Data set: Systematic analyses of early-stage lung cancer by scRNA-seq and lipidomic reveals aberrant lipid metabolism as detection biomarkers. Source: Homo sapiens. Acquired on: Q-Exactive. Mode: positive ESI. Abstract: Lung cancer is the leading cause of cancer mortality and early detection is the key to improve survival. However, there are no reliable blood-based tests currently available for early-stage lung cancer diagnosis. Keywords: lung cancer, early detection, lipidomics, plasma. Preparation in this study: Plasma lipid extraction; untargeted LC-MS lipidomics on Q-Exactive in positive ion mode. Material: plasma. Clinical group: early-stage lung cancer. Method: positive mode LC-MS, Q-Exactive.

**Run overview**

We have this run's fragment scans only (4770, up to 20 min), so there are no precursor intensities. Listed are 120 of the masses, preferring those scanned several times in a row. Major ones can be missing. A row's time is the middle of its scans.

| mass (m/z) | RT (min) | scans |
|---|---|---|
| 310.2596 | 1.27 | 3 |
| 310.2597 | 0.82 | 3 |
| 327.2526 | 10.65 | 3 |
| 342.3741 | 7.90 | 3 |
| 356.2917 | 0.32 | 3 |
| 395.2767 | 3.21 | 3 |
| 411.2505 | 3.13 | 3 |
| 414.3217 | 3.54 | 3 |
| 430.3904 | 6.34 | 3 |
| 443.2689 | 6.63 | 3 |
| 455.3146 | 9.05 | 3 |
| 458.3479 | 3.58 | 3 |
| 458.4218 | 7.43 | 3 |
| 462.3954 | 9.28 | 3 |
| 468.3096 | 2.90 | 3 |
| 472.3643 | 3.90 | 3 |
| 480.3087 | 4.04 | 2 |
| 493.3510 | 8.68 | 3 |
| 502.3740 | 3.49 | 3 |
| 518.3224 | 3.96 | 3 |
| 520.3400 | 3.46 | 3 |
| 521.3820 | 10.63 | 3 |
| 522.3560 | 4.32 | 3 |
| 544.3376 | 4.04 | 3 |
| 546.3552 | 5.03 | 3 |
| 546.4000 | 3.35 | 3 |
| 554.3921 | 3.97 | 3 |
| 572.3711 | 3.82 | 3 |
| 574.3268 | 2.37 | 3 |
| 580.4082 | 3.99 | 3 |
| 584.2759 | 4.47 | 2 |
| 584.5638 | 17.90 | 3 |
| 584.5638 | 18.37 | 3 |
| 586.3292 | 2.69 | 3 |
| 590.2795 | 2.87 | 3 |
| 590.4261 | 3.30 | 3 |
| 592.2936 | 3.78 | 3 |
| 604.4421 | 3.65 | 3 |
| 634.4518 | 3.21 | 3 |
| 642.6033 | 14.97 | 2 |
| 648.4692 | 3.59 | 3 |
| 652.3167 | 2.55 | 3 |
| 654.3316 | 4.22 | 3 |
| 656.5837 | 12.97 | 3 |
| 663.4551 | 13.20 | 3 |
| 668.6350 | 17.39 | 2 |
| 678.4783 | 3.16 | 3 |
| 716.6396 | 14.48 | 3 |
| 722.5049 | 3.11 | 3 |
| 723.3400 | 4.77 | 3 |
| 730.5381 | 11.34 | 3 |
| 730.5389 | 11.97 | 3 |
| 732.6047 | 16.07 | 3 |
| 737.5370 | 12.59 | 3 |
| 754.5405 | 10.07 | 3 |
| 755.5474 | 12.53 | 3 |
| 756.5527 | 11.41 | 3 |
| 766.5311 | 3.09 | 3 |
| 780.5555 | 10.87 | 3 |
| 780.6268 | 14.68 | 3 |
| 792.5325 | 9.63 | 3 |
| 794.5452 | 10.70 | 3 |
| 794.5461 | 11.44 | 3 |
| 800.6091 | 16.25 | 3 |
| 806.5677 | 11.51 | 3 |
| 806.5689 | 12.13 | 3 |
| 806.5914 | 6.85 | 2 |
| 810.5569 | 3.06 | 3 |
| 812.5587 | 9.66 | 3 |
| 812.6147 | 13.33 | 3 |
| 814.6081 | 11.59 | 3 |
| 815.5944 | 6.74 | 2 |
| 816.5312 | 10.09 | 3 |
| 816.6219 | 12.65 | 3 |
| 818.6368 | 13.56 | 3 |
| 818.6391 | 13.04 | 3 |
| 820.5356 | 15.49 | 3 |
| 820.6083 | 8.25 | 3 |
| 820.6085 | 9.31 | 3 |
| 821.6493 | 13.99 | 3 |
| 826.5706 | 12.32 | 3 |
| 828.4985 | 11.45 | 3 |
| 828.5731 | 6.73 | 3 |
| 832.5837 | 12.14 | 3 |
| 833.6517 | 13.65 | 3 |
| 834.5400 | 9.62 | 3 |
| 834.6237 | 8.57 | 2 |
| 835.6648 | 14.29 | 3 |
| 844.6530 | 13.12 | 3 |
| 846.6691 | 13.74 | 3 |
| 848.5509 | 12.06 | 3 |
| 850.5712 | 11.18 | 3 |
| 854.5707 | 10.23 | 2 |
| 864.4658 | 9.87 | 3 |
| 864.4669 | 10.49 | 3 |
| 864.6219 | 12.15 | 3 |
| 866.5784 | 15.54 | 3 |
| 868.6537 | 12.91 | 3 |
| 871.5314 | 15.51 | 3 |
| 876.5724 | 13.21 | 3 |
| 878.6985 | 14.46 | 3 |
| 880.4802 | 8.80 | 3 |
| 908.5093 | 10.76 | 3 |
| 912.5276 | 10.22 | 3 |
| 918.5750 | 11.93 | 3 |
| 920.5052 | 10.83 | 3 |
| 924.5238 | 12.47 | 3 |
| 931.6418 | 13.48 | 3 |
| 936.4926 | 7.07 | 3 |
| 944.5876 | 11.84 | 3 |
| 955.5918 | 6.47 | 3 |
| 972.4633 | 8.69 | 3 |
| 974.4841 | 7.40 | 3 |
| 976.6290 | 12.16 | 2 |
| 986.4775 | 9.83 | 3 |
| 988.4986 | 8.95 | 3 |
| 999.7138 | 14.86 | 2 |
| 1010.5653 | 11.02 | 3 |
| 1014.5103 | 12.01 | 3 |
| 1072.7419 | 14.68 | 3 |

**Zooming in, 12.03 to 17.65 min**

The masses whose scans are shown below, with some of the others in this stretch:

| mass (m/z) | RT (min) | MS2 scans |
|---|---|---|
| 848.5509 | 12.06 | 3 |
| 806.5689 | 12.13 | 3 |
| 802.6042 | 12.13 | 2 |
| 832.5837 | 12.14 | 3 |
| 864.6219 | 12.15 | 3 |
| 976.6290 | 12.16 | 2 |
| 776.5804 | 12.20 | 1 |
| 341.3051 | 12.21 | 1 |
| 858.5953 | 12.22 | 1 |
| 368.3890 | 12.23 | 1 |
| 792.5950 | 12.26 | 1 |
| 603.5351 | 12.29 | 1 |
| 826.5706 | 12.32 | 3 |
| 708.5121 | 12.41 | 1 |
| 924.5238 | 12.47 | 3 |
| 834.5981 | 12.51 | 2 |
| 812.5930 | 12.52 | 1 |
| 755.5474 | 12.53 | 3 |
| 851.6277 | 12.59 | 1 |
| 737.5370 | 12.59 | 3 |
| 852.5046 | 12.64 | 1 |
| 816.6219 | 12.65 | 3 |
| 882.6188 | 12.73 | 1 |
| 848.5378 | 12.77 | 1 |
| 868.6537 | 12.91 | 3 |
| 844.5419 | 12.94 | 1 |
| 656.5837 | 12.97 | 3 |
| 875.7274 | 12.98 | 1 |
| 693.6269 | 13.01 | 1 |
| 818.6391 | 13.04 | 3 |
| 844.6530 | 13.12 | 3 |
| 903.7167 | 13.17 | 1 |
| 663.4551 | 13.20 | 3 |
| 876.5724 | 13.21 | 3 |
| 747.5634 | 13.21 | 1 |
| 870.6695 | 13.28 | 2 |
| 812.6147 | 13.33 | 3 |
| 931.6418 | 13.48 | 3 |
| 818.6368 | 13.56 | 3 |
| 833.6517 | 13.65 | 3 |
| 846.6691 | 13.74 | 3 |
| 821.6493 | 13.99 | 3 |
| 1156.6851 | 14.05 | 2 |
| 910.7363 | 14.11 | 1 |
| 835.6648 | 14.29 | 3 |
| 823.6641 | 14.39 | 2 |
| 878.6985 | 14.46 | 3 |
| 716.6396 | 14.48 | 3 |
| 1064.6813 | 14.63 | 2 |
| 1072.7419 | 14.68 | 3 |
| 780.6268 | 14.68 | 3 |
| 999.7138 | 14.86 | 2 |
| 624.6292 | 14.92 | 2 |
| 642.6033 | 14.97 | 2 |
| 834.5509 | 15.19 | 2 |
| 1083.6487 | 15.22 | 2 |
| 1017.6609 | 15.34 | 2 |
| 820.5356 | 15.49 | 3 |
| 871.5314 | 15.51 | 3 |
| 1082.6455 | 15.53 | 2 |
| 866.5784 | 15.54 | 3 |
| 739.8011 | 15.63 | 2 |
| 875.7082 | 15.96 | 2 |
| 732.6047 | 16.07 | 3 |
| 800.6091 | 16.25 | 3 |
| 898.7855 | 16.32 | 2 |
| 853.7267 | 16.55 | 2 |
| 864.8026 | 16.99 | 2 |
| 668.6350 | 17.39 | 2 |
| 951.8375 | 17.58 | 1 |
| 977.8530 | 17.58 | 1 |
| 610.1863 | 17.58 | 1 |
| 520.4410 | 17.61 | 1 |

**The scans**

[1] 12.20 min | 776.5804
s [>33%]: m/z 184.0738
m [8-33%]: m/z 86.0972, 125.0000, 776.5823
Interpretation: C42H83NO9P+; most likely C42H82NO9P as [M+H]+. No structure assigned. Estimated probability 0.85.
Assigned peaks: m/z 776.5823 precursor | m/z 184.0738 C5H15NO4P+ | m/z 125.0000 C2H6O4P+ | m/z 86.0972 C5H12N+

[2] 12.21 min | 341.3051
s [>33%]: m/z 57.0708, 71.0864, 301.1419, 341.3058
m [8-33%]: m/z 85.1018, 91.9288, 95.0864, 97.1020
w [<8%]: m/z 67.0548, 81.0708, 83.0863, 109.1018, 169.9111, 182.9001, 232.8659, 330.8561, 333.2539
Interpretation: The ion is C21H41O3+. Estimated probability 0.94.
Assigned peaks: m/z 341.3058 precursor | m/z 109.1018 C8H13+ | m/z 97.1020 C7H13+ | m/z 95.0864 C7H11+ | m/z 85.1018 C6H13+ | m/z 83.0863 C6H11+ | m/z 81.0708 C6H9+ | m/z 71.0864 C5H11+ | m/z 67.0548 C5H7+ | m/z 57.0708 C4H9+

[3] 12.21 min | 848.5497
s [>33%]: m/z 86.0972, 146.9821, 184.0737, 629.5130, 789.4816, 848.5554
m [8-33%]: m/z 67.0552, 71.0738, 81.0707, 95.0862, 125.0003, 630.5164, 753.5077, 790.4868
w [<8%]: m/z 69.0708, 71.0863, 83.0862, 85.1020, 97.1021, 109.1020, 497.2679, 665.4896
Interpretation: Mass differences fit C3H9N to 789.4816. Small ions: 109.1020 C8H13+, 95.0862 C7H11+, 86.0972 C5H12N+, 83.0862 C6H11+, 81.0707 C6H9+, 71.0863 C5H11+, 69.0708 C5H9+, 67.0552 C5H7+. No confident formula. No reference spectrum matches.

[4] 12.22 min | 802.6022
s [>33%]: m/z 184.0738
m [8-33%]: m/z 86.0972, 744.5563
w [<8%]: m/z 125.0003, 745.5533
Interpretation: Tentatively the lipid PC 36:2;O (C44H84NO9P, [M+H]+). This scan alone may not settle the call. Estimated probability 0.64.
Assigned peaks: m/z 744.5563 C41H79NO8P+ (loss of C3H6O) | m/z 184.0738 C5H15NO4P+ | m/z 125.0003 C2H6O4P+ | m/z 86.0972 C5H12N+

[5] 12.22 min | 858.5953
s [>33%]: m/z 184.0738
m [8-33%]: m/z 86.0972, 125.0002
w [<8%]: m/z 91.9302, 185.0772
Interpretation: Tentative composition C46H85NO11P+. Estimated probability 0.80.
Assigned peaks: m/z 184.0738 C5H15NO4P+ | m/z 125.0002 C2H6O4P+ | m/z 86.0972 C5H12N+

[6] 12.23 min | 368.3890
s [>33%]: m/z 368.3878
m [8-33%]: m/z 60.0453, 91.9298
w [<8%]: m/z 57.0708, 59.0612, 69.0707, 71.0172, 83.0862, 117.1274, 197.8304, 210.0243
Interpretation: C24H50NO+; most likely C24H49NO as [M+H]+. No structure assigned. Estimated probability 0.85.
Assigned peaks: m/z 368.3878 precursor | m/z 117.1274 C7H17O+ | m/z 83.0862 C6H11+ | m/z 69.0707 C5H9+ | m/z 60.0453 C2H6NO+ | m/z 57.0708 C4H9+
Structure candidates for C24H49NO [M+H]+, most likely first: N-docosylacetamide, CCCCCCCCCCCCCCCCCCCCCCNC(C)=O, p=38% | none of these, p=62%

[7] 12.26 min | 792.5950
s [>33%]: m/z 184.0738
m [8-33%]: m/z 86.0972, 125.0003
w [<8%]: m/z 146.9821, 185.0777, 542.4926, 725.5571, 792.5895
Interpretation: Probably PC O-38:6, C46H82NO7P, as [M+H]+. Estimated probability 0.89.
Assigned peaks: m/z 792.5895 precursor | m/z 725.5571 C42H78O7P+ (loss of C4H5N) | m/z 184.0738 C5H15NO4P+ | m/z 125.0003 C2H6O4P+ | m/z 86.0972 C5H12N+

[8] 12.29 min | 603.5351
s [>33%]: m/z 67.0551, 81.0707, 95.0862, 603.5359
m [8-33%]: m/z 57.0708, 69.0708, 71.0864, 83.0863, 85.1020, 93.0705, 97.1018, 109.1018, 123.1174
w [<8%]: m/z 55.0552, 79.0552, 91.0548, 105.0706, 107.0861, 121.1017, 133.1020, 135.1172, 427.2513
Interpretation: Tentative composition C39H71O4+.
Assigned peaks: m/z 603.5359 precursor | m/z 135.1172 C10H15+ | m/z 133.1020 C10H13+ | m/z 123.1174 C9H15+ | m/z 121.1017 C9H13+ | m/z 109.1018 C8H13+ | m/z 107.0861 C8H11+ | m/z 105.0706 C8H9+ | m/z 97.1018 C7H13+ | m/z 95.0862 C7H11+ | m/z 93.0705 C7H9+ | m/z 91.0548 C7H7+ | m/z 85.1020 C6H13+ | m/z 83.0863 C6H11+ | m/z 81.0707 C6H9+ | m/z 79.0552 C6H7+ | m/z 71.0864 C5H11+ | m/z 69.0708 C5H9+ | m/z 67.0551 C5H7+ | m/z 57.0708 C4H9+ | m/z 55.0552 C4H7+

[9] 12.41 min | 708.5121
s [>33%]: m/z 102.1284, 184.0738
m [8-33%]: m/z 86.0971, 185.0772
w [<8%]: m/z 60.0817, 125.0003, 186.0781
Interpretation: Small ions: 102.1284 C6H16N+, 86.0971 C5H12N+, 60.0817 C3H10N+. No confident formula. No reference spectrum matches.

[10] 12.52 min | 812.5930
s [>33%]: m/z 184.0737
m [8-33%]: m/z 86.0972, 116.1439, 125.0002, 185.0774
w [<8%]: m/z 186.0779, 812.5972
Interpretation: Small ions: 116.1439 C7H18N+, 86.0972 C5H12N+. No confident formula. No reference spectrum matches.

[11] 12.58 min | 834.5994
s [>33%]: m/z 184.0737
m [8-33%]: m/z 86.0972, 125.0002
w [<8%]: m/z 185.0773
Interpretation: Lipid: PC 40:6 (C48H84NO8P, [M+H]+). Only the total of carbons and double bonds is known.
Assigned peaks: m/z 184.0737 C5H15NO4P+ | m/z 125.0002 C2H6O4P+ | m/z 86.0972 C5H12N+

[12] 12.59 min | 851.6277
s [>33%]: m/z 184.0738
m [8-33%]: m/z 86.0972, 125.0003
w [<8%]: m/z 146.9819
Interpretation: Comes out with scan 11, and together they fit one molecule, C48H84NO8P, as [M+H]+ there and [M+NH4]+ here. So this ion is probably C48H88N2O8P+.
Assigned peaks: m/z 184.0738 C5H15NO4P+ | m/z 86.0972 C5H12N+

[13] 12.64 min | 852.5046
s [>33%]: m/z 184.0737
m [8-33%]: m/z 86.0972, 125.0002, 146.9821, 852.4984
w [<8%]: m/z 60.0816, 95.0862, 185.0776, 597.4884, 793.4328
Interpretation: Small ions: 86.0972 C5H12N+, 60.0816 C3H10N+. No confident formula. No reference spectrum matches.

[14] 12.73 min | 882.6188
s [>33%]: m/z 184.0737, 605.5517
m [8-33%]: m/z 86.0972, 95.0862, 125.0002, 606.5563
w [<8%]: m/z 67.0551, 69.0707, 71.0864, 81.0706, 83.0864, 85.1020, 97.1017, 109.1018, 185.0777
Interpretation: Small ions: 109.1018 C8H13+, 97.1017 C7H13+, 95.0862 C7H11+, 86.0972 C5H12N+, 85.1020 C6H13+, 83.0864 C6H11+, 81.0706 C6H9+, 71.0864 C5H11+, 69.0707 C5H9+, 67.0551 C5H7+. No confident formula. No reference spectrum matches.

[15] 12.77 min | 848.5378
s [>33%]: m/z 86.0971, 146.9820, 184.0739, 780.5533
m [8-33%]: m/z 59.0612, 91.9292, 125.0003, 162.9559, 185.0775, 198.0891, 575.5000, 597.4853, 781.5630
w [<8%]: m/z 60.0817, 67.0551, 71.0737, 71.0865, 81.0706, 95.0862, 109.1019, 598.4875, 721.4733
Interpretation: Tentative composition C45H80NNaO10P+. This ion alone may not settle the call. Estimated probability 0.77.
Assigned peaks: m/z 146.9820 C2H5NaO4P+ | m/z 109.1019 C8H13+ | m/z 95.0862 C7H11+ | m/z 86.0971 C5H12N+ | m/z 81.0706 C6H9+ | m/z 71.0865 C5H11+ | m/z 67.0551 C5H7+ | m/z 60.0817 C3H10N+

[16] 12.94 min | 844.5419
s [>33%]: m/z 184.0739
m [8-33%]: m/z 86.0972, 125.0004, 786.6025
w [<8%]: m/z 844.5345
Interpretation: Tentative composition C46H80NNaO9P+. This ion alone may not settle the call. Estimated probability 0.54.
Assigned peaks: m/z 86.0972 C5H12N+

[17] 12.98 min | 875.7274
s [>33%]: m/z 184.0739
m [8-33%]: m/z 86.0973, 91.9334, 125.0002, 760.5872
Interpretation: C49H100N2O8P+; most likely C49H96NO8P as [M+NH4]+. No structure assigned. Estimated probability 0.71.
Assigned peaks: m/z 760.5872 C42H83NO8P+ (loss of C7H17N) | m/z 184.0739 C5H15NO4P+ | m/z 86.0973 C5H12N+

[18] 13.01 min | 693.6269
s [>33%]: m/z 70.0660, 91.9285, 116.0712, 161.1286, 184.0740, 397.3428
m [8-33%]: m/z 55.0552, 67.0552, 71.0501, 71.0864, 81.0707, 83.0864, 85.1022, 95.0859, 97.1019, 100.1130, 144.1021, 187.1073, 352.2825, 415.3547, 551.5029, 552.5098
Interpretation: Small ions: 116.0712 C5H10NO2+, 100.1130 C6H14N+, 97.1019 C7H13+, 85.1022 C6H13+, 83.0864 C6H11+, 81.0707 C6H9+, 71.0864 C5H11+, 70.0660 C4H8N+, 67.0552 C5H7+, 55.0552 C4H7+. No confident formula. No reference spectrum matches.

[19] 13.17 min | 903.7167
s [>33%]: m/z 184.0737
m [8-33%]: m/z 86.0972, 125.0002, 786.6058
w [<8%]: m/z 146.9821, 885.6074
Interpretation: Tentative composition C50H100N2O9P+. Estimated probability 0.72.
Assigned peaks: m/z 786.6058 C44H85NO8P+ (loss of C6H15NO) | m/z 184.0737 C5H15NO4P+ | m/z 86.0972 C5H12N+

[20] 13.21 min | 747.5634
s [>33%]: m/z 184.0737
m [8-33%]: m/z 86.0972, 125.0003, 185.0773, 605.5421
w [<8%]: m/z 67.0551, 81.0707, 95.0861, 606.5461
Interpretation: Small ions: 86.0972 C5H12N+. Tentative formulas, best first: C40H80N2O8P+ 0.10. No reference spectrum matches.

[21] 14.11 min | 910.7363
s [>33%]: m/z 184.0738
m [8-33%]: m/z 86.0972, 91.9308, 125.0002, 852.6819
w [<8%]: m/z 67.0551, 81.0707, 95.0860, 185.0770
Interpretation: Small ions: 95.0860 C7H11+, 86.0972 C5H12N+. No confident formula. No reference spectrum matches.

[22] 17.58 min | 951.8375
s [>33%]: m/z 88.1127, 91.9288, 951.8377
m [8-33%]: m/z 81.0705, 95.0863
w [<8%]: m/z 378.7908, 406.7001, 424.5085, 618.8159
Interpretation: The ion is C60H112NaO6+. This ion alone may not settle the call.

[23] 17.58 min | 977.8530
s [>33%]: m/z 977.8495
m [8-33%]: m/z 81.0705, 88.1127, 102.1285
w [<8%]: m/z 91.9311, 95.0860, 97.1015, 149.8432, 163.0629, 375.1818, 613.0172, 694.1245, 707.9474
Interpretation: The ion is C62H114NaO6+. This ion alone may not settle the call.

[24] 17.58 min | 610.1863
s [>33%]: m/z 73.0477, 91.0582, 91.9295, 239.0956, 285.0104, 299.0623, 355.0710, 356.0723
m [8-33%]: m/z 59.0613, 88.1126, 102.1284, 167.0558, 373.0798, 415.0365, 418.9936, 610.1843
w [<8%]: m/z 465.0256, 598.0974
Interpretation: Reads as siloxane background ion. Estimated probability 0.95.

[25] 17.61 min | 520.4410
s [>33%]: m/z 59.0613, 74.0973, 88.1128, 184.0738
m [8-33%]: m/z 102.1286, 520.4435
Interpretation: Small ions: 102.1286 C6H16N+, 88.1128 C5H14N+, 74.0973 C4H12N+, 59.0613 C2H7N2+. No confident formula. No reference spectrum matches.

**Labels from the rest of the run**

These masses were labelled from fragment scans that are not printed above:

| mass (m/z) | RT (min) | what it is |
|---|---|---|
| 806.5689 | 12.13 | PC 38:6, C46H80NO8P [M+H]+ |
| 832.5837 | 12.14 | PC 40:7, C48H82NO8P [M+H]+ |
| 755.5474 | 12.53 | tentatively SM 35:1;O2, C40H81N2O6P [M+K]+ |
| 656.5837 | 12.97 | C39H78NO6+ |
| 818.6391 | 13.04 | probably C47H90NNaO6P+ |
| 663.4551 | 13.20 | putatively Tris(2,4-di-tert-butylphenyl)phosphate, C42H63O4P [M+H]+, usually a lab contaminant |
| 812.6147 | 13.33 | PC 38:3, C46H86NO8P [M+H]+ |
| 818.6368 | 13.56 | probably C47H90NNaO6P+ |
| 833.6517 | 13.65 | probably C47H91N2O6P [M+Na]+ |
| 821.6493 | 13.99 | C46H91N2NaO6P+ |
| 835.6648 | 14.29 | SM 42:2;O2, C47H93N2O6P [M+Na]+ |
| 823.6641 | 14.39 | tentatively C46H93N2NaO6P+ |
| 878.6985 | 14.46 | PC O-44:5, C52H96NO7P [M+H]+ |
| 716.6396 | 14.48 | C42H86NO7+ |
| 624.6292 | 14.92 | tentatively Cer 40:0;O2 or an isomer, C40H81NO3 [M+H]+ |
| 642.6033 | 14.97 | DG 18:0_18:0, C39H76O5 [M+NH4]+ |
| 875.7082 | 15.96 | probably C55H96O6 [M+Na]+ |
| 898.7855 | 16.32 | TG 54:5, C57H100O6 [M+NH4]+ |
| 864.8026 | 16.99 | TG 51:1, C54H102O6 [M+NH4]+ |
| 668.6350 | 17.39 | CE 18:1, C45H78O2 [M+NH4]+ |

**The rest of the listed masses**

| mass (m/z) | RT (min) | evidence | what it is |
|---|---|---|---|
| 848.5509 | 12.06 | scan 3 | unlabelled |
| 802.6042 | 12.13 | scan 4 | tentatively PC 36:2;O, C44H84NO9P [M+H]+ |
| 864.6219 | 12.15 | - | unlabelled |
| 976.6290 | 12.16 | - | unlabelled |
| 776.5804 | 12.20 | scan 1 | probably C42H82NO9P [M+H]+ |
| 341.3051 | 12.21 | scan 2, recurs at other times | C21H41O3+ (perhaps background, or a peak's tail) |
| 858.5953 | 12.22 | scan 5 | tentatively C46H85NO11P+ |
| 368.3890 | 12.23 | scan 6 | probably C24H49NO [M+H]+ |
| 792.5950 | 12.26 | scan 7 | likely PC O-38:6, C46H82NO7P [M+H]+ |
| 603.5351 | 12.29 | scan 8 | tentatively C39H71O4+ |
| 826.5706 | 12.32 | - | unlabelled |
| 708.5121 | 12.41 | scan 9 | unlabelled |
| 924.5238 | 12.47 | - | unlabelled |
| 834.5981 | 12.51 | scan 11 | PC 40:6, C48H84NO8P [M+H]+ |
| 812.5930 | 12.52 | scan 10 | unlabelled |
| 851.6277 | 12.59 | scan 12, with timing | probably [M+NH4]+ of the molecule that gives 834.5981 (PC 40:6) |
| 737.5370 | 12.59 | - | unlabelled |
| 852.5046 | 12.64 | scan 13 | unlabelled |
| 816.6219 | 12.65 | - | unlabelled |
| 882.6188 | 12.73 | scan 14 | unlabelled |
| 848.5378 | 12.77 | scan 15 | tentatively C45H80NNaO10P+ |
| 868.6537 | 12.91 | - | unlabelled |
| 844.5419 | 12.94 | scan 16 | tentatively C46H80NNaO9P+ |
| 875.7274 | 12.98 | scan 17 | probably C49H96NO8P [M+NH4]+ |
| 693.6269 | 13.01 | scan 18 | unlabelled |
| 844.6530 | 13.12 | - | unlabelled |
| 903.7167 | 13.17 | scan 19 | tentatively C50H100N2O9P+ |
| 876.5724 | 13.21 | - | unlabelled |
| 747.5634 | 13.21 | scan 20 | unlabelled |
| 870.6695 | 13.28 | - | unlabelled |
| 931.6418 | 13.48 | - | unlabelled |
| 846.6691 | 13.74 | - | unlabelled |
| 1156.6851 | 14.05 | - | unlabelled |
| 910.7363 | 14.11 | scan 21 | unlabelled |
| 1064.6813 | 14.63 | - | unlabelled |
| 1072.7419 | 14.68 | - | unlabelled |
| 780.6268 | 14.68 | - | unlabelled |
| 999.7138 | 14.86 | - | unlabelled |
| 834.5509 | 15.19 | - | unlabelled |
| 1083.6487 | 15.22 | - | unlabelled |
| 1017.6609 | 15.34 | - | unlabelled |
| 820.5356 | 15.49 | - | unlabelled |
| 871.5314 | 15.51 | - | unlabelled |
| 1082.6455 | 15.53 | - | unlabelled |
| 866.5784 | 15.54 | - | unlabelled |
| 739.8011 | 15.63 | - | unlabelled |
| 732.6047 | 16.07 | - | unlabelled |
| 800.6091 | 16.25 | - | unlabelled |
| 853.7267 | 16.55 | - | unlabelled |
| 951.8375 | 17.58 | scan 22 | probably C60H112NaO6+ |
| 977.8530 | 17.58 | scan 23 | probably C62H114NaO6+ |
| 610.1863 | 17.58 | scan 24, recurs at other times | probably a siloxane background ion (perhaps background, or a peak's tail) |
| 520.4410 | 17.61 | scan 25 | unlabelled |

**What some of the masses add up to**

- At 12.51 min, 2 masses probably come from one molecule, PC 40:6 (C48H84NO8P): 834.5981 [M+H]+ and 851.6277 [M+NH4]+.